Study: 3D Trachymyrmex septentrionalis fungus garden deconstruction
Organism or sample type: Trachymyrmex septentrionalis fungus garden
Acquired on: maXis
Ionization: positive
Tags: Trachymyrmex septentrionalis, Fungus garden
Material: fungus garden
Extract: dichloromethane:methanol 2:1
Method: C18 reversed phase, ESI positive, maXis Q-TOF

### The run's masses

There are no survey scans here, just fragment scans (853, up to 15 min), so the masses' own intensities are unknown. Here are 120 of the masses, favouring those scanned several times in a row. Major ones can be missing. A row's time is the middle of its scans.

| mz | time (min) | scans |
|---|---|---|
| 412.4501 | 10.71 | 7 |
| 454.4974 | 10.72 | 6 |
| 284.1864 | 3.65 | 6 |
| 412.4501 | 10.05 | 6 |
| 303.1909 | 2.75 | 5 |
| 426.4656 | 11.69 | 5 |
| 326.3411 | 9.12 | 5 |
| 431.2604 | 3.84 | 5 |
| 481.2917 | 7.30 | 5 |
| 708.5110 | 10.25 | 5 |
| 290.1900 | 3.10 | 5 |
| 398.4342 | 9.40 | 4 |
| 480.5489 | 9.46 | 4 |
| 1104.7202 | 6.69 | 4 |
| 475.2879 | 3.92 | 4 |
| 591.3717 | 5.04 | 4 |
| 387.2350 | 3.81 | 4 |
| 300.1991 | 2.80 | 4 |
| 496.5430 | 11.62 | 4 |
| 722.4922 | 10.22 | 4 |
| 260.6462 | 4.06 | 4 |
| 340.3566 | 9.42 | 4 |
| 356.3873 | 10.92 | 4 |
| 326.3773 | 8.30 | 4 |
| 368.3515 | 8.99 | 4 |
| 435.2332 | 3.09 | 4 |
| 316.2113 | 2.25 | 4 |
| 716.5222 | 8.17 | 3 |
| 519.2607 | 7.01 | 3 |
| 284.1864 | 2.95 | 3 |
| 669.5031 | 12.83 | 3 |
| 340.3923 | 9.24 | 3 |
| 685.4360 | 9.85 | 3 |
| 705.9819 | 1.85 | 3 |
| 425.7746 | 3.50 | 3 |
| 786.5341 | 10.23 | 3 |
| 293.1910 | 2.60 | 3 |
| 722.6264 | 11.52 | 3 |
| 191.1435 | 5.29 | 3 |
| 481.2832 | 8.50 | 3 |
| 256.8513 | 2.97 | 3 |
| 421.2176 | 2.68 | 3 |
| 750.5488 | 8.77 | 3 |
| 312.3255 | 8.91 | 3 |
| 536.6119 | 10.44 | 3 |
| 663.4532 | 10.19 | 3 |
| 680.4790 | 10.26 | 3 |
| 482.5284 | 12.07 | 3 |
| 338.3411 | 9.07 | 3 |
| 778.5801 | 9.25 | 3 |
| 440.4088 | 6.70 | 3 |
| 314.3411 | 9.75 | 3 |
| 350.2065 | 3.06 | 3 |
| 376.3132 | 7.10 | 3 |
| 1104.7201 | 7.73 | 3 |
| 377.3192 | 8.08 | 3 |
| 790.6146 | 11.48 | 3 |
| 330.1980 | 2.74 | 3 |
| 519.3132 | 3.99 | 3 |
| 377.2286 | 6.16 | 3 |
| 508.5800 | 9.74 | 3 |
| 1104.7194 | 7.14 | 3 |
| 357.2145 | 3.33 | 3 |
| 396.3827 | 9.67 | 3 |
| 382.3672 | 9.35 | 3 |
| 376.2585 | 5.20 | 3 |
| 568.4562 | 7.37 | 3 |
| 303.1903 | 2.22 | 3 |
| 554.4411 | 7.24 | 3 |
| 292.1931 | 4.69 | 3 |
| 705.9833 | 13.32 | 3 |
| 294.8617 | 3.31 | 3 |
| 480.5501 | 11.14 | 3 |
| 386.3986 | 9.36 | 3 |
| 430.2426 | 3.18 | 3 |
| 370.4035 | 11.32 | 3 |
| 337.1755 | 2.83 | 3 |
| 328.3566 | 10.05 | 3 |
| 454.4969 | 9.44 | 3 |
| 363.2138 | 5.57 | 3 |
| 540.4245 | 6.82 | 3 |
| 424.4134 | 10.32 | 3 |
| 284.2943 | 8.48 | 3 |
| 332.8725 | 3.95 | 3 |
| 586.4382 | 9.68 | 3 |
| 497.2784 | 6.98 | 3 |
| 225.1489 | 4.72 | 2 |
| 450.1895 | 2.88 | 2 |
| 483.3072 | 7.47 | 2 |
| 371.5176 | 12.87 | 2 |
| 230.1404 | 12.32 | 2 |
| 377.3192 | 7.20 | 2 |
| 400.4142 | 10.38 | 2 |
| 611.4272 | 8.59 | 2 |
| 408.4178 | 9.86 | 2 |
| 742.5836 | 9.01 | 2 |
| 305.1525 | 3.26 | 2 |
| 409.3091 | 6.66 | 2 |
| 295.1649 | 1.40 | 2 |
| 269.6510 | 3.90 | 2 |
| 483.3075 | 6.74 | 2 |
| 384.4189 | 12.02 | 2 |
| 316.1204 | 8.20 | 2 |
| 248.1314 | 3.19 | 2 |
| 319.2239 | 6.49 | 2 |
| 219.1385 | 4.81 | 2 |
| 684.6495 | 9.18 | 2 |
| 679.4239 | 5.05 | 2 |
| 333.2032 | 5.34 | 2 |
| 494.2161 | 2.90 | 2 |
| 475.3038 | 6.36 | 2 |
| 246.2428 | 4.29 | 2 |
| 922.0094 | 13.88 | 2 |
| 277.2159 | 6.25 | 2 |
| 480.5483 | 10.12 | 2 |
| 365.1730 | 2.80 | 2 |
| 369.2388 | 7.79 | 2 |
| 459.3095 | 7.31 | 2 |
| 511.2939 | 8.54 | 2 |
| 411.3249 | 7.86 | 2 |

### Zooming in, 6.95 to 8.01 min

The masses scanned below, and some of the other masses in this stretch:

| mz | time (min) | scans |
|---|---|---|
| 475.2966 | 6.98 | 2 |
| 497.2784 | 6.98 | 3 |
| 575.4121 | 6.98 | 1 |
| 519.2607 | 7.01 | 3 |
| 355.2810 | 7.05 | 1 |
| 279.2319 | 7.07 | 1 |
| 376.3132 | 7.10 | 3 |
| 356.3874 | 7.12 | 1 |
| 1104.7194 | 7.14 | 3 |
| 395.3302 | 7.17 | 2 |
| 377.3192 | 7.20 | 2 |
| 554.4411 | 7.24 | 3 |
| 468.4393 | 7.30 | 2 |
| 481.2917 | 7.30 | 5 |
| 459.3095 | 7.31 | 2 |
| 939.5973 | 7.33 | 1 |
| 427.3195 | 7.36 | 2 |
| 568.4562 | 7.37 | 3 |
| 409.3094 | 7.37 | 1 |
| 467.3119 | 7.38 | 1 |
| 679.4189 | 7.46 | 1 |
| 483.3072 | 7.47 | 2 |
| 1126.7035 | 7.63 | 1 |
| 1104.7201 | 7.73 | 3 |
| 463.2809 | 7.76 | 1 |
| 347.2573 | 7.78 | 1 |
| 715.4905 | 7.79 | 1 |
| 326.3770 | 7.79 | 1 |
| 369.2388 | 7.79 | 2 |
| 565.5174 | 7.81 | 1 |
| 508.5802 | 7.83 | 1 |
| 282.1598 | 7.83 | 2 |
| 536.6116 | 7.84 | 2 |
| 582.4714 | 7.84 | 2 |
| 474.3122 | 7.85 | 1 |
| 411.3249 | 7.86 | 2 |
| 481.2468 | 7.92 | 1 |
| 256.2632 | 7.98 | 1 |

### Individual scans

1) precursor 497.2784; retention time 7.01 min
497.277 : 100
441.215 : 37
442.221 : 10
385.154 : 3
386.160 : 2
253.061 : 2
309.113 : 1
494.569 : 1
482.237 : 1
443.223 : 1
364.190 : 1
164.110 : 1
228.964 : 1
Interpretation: Tentatively Cc1c(C)c(S(=O)(=O)NC(N)=NCCCC(N)C(=O)OC(C)(C)C)c(C)c2c1OC(C)(C)CC2 (C24H40N4O5S, [M+H]+). This scan alone may not settle the call. Estimated probability 0.54.
Structure candidates for C24H40N4O5S [M+H]+, most likely first:
Cc1c(C)c(S(=O)(=O)NC(N)=NCCCC(N)C(=O)OC(C)(C)C)c(C)c2c1OC(C)(C)CC2, p=0.54
other, p=0.46

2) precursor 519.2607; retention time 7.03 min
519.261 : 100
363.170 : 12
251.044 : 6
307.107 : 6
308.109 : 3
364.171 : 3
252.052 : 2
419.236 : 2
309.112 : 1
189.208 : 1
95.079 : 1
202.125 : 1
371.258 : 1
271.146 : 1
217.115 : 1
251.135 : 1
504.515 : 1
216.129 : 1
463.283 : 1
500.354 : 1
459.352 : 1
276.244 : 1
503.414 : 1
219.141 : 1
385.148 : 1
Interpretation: Elutes with scan 1, and together they fit one molecule, C24H40N4O5S, as [M+H]+ there and [M+Na]+ here. So this ion is probably C24H40N4NaO5S+.

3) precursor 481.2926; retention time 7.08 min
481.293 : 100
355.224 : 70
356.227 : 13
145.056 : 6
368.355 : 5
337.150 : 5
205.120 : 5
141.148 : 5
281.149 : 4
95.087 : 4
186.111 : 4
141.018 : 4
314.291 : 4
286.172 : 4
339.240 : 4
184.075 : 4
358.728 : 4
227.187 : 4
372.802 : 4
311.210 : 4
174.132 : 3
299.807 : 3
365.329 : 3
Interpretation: C28H42NaO5+; most likely C28H42O5 as [M+Na]+. No structure assigned. This scan alone may not settle the call. Estimated probability 0.78.
Structure candidates for C28H42O5 [M+Na]+, most likely first:
Chaxine B, CC(C)C(C)C=CC(C)C1CCC2C(=CC(=O)OC3(C)CCC(O)CC3=O)C(=O)CCC21C, p=0.29
CC(C)C(C)C=CC(C)C1CCC2C(=CC(=O)OC3CCC(C)(O)C(=O)C3)C(=O)CCC21C, p=0.04
other, p=0.67

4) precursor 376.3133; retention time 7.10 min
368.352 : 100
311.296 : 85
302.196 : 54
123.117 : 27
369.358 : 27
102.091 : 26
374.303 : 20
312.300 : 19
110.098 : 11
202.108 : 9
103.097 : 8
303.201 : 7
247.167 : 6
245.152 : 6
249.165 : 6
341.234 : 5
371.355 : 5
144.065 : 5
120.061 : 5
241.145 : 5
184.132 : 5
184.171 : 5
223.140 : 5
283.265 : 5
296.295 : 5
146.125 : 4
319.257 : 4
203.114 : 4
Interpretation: Low-mass fragments fit 123.117 C9H15+, 110.098 C7H12N+. Formula: undetermined. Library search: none.

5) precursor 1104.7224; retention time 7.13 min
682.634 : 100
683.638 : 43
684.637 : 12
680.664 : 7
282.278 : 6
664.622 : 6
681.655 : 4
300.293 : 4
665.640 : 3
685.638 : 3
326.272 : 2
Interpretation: [M+H]+ of C54H106NO19P; a weak lead is MIPC-D (C24), CCCCCCCCCCCCCCCCCCCCCC(O)C(O)C(=O)NC(COP(=O)(O)OC1C(O)C(O)C(O)C(O)C1OC1OC(CO)C(O)C(O)C1O)C(O)C(O)CCCCCCCCCCCCCC or something close to it. Estimated probability 0.52.
Structure candidates for C54H106NO19P [M+H]+, most likely first:
MIPC-D (C24), CCCCCCCCCCCCCCCCCCCCCC(O)C(O)C(=O)NC(COP(=O)(O)OC1C(O)C(O)C(O)C(O)C1OC1OC(CO)C(O)C(O)C1O)C(O)C(O)CCCCCCCCCCCCCC, p=0.17
other, p=0.83

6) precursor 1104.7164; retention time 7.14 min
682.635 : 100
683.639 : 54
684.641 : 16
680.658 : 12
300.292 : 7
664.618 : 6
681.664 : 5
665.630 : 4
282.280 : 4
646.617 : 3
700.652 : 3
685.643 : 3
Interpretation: Assigned product ions: 682.635 C42H84NO5+, 680.658 C43H86NO4+, 300.292 C18H38NO2+. [M+H]+ of C54H106NO19P; a weak lead is MIPC-D (C24), CCCCCCCCCCCCCCCCCCCCCC(O)C(O)C(=O)NC(COP(=O)(O)OC1C(O)C(O)C(O)C(O)C1OC1OC(CO)C(O)C(O)C1O)C(O)C(O)CCCCCCCCCCCCCC or something close to it. Estimated probability 0.52.
Structure candidates for C54H106NO19P [M+H]+, most likely first:
MIPC-D (C24), CCCCCCCCCCCCCCCCCCCCCC(O)C(O)C(=O)NC(COP(=O)(O)OC1C(O)C(O)C(O)C(O)C1OC1OC(CO)C(O)C(O)C1O)C(O)C(O)CCCCCCCCCCCCCC, p=0.17
other, p=0.83

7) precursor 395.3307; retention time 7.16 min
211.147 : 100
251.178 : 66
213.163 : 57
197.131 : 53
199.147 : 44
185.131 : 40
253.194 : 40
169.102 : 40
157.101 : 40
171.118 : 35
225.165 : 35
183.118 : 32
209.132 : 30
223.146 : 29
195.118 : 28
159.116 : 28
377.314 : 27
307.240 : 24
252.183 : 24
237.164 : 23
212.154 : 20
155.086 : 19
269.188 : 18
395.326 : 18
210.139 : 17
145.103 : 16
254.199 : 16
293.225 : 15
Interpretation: Ion formula probably C28H43O+. This ion alone may not settle the call.

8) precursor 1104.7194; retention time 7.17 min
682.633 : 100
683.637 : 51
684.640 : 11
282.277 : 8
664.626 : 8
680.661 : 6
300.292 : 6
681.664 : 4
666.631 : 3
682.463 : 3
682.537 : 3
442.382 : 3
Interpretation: Peaks explained: 682.633 C42H84NO5+, 664.626 C42H82NO4+, 300.292 C18H38NO2+. [M+H]+ of C54H106NO19P; a weak lead is MIPC-D (C24), CCCCCCCCCCCCCCCCCCCCCC(O)C(O)C(=O)NC(COP(=O)(O)OC1C(O)C(O)C(O)C(O)C1OC1OC(CO)C(O)C(O)C1O)C(O)C(O)CCCCCCCCCCCCCC or something close to it. Estimated probability 0.52.
Structure candidates for C54H106NO19P [M+H]+, most likely first:
MIPC-D (C24), CCCCCCCCCCCCCCCCCCCCCC(O)C(O)C(=O)NC(COP(=O)(O)OC1C(O)C(O)C(O)C(O)C1OC1OC(CO)C(O)C(O)C1O)C(O)C(O)CCCCCCCCCCCCCC, p=0.17
other, p=0.83

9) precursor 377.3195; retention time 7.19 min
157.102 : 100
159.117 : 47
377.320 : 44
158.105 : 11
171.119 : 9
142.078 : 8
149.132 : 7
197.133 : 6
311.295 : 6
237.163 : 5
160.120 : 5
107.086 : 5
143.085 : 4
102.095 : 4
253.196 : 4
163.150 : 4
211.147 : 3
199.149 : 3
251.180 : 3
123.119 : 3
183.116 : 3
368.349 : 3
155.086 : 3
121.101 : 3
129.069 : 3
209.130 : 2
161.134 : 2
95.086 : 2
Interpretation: Ion formula probably C28H41+. Estimated probability 0.75.

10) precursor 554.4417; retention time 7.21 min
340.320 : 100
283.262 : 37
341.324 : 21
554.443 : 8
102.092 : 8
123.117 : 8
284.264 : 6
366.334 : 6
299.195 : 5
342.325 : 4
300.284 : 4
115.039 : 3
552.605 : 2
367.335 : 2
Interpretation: Low-mass fragments fit 123.117 C9H15+, 102.092 C5H12NO+. Formula: undetermined. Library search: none.

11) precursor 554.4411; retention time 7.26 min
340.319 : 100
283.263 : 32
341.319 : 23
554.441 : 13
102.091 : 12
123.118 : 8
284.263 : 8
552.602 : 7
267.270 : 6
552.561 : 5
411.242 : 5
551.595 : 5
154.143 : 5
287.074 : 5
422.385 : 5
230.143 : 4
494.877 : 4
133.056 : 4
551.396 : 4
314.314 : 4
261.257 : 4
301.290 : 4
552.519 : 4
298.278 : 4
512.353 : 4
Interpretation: Ion formula C32H60NO6+; adduct and structure open. This scan alone may not settle the call.

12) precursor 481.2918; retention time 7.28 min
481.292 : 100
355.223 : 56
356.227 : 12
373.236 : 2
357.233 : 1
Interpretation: C28H42NaO5+; most likely C28H42O5 as [M+Na]+. No structure assigned. Estimated probability 0.79.

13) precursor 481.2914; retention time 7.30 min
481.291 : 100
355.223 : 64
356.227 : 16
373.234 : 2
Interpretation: C28H42NaO5+; most likely C28H42O5 as [M+Na]+. No structure assigned. This scan alone may not settle the call. Estimated probability 0.74.
Structure candidates for C28H42O5 [M+Na]+, most likely first:
Chaxine B, CC(C)C(C)C=CC(C)C1CCC2C(=CC(=O)OC3(C)CCC(O)CC3=O)C(=O)CCC21C, p=0.29
other, p=0.71

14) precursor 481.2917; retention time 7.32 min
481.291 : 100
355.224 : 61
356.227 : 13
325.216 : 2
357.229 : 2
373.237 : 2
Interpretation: C28H42NaO5+; most likely C28H42O5 as [M+Na]+. No structure assigned. This scan alone may not settle the call. Estimated probability 0.74.
Structure candidates for C28H42O5 [M+Na]+, most likely first:
Chaxine B, CC(C)C(C)C=CC(C)C1CCC2C(=CC(=O)OC3(C)CCC(O)CC3=O)C(=O)CCC21C, p=0.29
other, p=0.71

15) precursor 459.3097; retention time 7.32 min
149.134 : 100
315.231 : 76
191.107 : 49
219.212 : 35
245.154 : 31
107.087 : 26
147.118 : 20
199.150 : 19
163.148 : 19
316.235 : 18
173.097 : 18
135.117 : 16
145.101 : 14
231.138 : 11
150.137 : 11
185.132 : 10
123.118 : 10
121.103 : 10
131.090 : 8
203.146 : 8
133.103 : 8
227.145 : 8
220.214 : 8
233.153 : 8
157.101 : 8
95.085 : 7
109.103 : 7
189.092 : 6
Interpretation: This mass peaks at the same time as that of scan 3, and the two masses fit one molecule, C28H42O5, as [M+Na]+ there and [M+H]+ here. That would make the ion C28H43O5+.
Structure candidates for C28H42O5 [M+H]+, most likely first:
Chaxine B, CC(C)C(C)C=CC(C)C1CCC2C(=CC(=O)OC3(C)CCC(O)CC3=O)C(=O)CCC21C, p=0.19
other, p=0.81

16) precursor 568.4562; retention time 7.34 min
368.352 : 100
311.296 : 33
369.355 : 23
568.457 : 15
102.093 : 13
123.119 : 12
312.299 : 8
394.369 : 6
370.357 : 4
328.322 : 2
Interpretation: Assigned ions: 394.369 C25H48NO2+, 368.352 C23H46NO2+, 311.296 C20H39O2+. C33H62NO6+; most likely C33H61NO6 as [M+H]+. No structure assigned. Estimated probability 0.85.
Structure candidates for C33H61NO6 [M+H]+, most likely first:
CCCCCCCCCCCCCCCCCC(=O)OCCN1C(C)(C)CC(OC(=O)CCC(=O)O)CC1(C)C (in silico), p=0.21
other, p=0.79

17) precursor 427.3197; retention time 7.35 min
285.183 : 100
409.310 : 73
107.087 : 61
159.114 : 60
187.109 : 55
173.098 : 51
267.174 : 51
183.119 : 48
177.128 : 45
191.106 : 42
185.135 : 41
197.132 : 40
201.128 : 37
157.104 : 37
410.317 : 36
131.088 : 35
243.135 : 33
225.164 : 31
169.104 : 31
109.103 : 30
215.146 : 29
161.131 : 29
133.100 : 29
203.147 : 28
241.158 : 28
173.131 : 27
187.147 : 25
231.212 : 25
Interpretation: Precursor loses H2O to 409.310. Ion formula C28H43O3+; adduct and structure open. This scan alone may not settle the call.

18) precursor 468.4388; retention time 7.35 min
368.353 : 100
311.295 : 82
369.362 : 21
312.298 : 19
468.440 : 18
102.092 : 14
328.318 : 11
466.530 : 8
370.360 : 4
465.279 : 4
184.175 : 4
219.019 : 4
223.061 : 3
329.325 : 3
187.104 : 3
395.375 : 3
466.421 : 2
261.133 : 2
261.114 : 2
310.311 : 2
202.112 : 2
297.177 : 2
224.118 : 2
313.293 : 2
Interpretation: Assigned ions: 368.353 C23H46NO2+, 311.295 C20H39O2+. [M+H]+ of C29H57NO3; a weak lead is CCCCCCCCCCCCCCCCCC(=O)OCCN1C(C)(C)CC(O)CC1(C)C or something close to it. Estimated probability 0.62. Likely class: Fatty Acyls.

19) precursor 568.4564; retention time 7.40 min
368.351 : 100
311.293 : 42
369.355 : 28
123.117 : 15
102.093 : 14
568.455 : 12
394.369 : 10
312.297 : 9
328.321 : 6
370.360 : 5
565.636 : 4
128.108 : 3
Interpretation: C33H62NO6+; most likely C33H61NO6 as [M+H]+. No structure assigned. This scan alone may not settle the call. Estimated probability 0.82.
Structure candidates for C33H61NO6 [M+H]+, most likely first:
CCCCCCCCCCCCCCCCCC(=O)OCCN1C(C)(C)CC(OC(=O)CCC(=O)O)CC1(C)C (in silico), p=0.18
other, p=0.82

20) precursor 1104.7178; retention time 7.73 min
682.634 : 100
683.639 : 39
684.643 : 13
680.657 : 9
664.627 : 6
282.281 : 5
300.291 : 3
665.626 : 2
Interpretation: Assigned product ions: 682.634 C42H84NO5+, 680.657 C43H86NO4+, 664.627 C42H82NO4+, 282.281 C18H36NO+. [M+H]+ of C54H106NO19P; a weak lead is MIPC-D (C24), CCCCCCCCCCCCCCCCCCCCCC(O)C(O)C(=O)NC(COP(=O)(O)OC1C(O)C(O)C(O)C(O)C1OC1OC(CO)C(O)C(O)C1O)C(O)C(O)CCCCCCCCCCCCCC or something close to it. Estimated probability 0.52.
Structure candidates for C54H106NO19P [M+H]+, most likely first:
MIPC-D (C24), CCCCCCCCCCCCCCCCCCCCCC(O)C(O)C(=O)NC(COP(=O)(O)OC1C(O)C(O)C(O)C(O)C1OC1OC(CO)C(O)C(O)C1O)C(O)C(O)CCCCCCCCCCCCCC, p=0.17
other, p=0.83

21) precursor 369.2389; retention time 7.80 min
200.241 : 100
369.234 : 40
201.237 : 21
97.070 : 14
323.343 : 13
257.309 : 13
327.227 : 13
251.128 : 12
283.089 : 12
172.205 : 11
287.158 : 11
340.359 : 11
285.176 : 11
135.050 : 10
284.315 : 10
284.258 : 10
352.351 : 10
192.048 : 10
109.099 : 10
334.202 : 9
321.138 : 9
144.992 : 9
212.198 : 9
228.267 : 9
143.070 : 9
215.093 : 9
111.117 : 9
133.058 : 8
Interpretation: Ion formula C22H34NaO3+; adduct and structure open. This ion alone may not settle the call.

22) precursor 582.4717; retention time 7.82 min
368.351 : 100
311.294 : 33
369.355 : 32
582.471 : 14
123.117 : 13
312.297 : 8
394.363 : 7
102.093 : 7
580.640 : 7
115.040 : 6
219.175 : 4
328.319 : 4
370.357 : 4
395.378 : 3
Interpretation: Ion formula probably C34H64NO6+. This scan alone may not settle the call.

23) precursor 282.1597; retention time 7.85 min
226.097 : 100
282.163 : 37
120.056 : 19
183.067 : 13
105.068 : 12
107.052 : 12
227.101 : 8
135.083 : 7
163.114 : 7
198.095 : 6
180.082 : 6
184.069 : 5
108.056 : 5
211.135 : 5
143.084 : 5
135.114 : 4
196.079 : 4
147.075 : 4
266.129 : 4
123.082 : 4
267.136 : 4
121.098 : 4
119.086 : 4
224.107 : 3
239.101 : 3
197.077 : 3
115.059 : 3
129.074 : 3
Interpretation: Precursor loses C4H8 to 226.097. C17H20N3O+; most likely C17H19N3O as [M+H]+. No structure assigned. This scan alone may not settle the call. Estimated probability 0.89.

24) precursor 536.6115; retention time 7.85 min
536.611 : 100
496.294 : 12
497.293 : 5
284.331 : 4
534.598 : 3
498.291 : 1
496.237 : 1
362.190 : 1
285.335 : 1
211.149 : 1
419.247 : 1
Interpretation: Ion formula probably C37H78N+.

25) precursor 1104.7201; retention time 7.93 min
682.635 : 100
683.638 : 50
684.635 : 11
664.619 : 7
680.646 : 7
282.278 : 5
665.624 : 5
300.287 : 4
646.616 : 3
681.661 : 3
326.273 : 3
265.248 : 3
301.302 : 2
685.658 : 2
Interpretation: [M+H]+ of C54H106NO19P; a weak lead is MIPC-D (C24), CCCCCCCCCCCCCCCCCCCCCC(O)C(O)C(=O)NC(COP(=O)(O)OC1C(O)C(O)C(O)C(O)C1OC1OC(CO)C(O)C(O)C1O)C(O)C(O)CCCCCCCCCCCCCC or something close to it. Estimated probability 0.52.
Structure candidates for C54H106NO19P [M+H]+, most likely first:
MIPC-D (C24), CCCCCCCCCCCCCCCCCCCCCC(O)C(O)C(=O)NC(COP(=O)(O)OC1C(O)C(O)C(O)C(O)C1OC1OC(CO)C(O)C(O)C1O)C(O)C(O)CCCCCCCCCCCCCC, p=0.17
other, p=0.83

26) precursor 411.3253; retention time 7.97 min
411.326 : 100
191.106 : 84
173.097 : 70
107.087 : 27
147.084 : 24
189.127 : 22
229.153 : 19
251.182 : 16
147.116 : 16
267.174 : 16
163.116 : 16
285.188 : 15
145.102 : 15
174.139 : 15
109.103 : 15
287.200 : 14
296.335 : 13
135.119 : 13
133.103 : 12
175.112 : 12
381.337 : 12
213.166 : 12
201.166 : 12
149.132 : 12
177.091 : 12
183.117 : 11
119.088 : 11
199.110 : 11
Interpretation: Ion formula C28H43O2+; adduct and structure open. This scan alone may not settle the call.

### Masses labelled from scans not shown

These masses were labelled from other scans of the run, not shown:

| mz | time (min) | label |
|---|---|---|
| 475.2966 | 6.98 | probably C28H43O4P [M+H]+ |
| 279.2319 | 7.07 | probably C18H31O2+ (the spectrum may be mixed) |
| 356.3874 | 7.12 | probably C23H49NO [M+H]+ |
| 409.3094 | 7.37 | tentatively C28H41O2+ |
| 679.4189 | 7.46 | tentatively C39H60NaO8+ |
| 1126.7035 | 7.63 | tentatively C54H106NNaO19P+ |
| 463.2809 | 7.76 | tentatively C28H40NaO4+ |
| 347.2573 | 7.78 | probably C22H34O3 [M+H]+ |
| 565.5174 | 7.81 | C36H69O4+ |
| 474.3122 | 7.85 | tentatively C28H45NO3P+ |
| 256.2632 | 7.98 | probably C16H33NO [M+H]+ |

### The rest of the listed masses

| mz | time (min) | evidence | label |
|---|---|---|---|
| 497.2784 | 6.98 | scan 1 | tentatively Cc1c(C)c(S(=O)(=O)NC(N)=NCCCC(N)C(=O)OC(C)(C)C)c(C)c2c1OC(C)(C)CC2, C24H40N4O5S [M+H]+ |
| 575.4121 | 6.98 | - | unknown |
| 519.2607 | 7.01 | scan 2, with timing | probably [M+Na]+ of the molecule that gives 497.2784 (C24H40N4O5S) |
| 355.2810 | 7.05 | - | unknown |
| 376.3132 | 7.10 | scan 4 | unknown |
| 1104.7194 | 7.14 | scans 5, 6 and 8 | tentatively MIPC-D (C24) or an isomer, C54H106NO19P [M+H]+ |
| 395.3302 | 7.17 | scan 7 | tentatively C28H43O+ |
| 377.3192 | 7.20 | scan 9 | tentatively C28H41+ |
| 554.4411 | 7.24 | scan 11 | probably C32H60NO6+ |
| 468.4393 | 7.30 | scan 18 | tentatively CCCCCCCCCCCCCCCCCC(=O)OCCN1C(C)(C)CC(O)CC1(C)C or an isomer, C29H57NO3 [M+H]+, usually a lab contaminant |
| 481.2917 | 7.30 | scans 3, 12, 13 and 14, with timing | probably [M+Na]+ of the molecule that gives 459.3095 (C28H42O5) |
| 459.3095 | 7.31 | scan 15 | probably C28H42O5 [M+H]+ |
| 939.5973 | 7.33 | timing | probably [2M+Na]+ of the molecule that gives 459.3095 (C28H42O5) |
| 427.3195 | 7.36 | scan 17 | probably C28H43O3+ |
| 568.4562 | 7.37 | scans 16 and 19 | probably C33H61NO6 [M+H]+ |
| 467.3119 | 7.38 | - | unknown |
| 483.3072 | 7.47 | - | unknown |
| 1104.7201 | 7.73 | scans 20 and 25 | tentatively MIPC-D (C24) or an isomer, C54H106NO19P [M+H]+ |
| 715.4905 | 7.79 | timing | probably [2M+Na]+ of the molecule that gives 347.2573 (C22H34O3) |
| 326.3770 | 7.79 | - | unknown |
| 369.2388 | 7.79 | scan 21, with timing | probably [M+Na]+ of the molecule that gives 347.2573 (C22H34O3) |
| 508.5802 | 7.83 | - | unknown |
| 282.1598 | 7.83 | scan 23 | probably C17H19N3O [M+H]+ |
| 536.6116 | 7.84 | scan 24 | tentatively C37H78N+ |
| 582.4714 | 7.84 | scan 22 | tentatively C34H64NO6+ |
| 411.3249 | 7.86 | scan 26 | probably C28H43O2+ |
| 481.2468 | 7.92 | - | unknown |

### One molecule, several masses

- At 6.98 min, 2 masses probably come from one molecule, tentatively Cc1c(C)c(S(=O)(=O)NC(N)=NCCCC(N)C(=O)OC(C)(C)C)c(C)c2c1OC(C)(C)CC2 (C24H40N4O5S): 497.2784 [M+H]+ and 519.2607 [M+Na]+.
- At 7.31 min, 3 masses probably come from one molecule, C28H42O5: 459.3095 [M+H]+, 481.2917 [M+Na]+ and 939.5973 [2M+Na]+.
- At 7.78 min, 3 masses probably come from one molecule, C22H34O3: 347.2573 [M+H]+, 369.2388 [M+Na]+ and 715.4905 [2M+Na]+.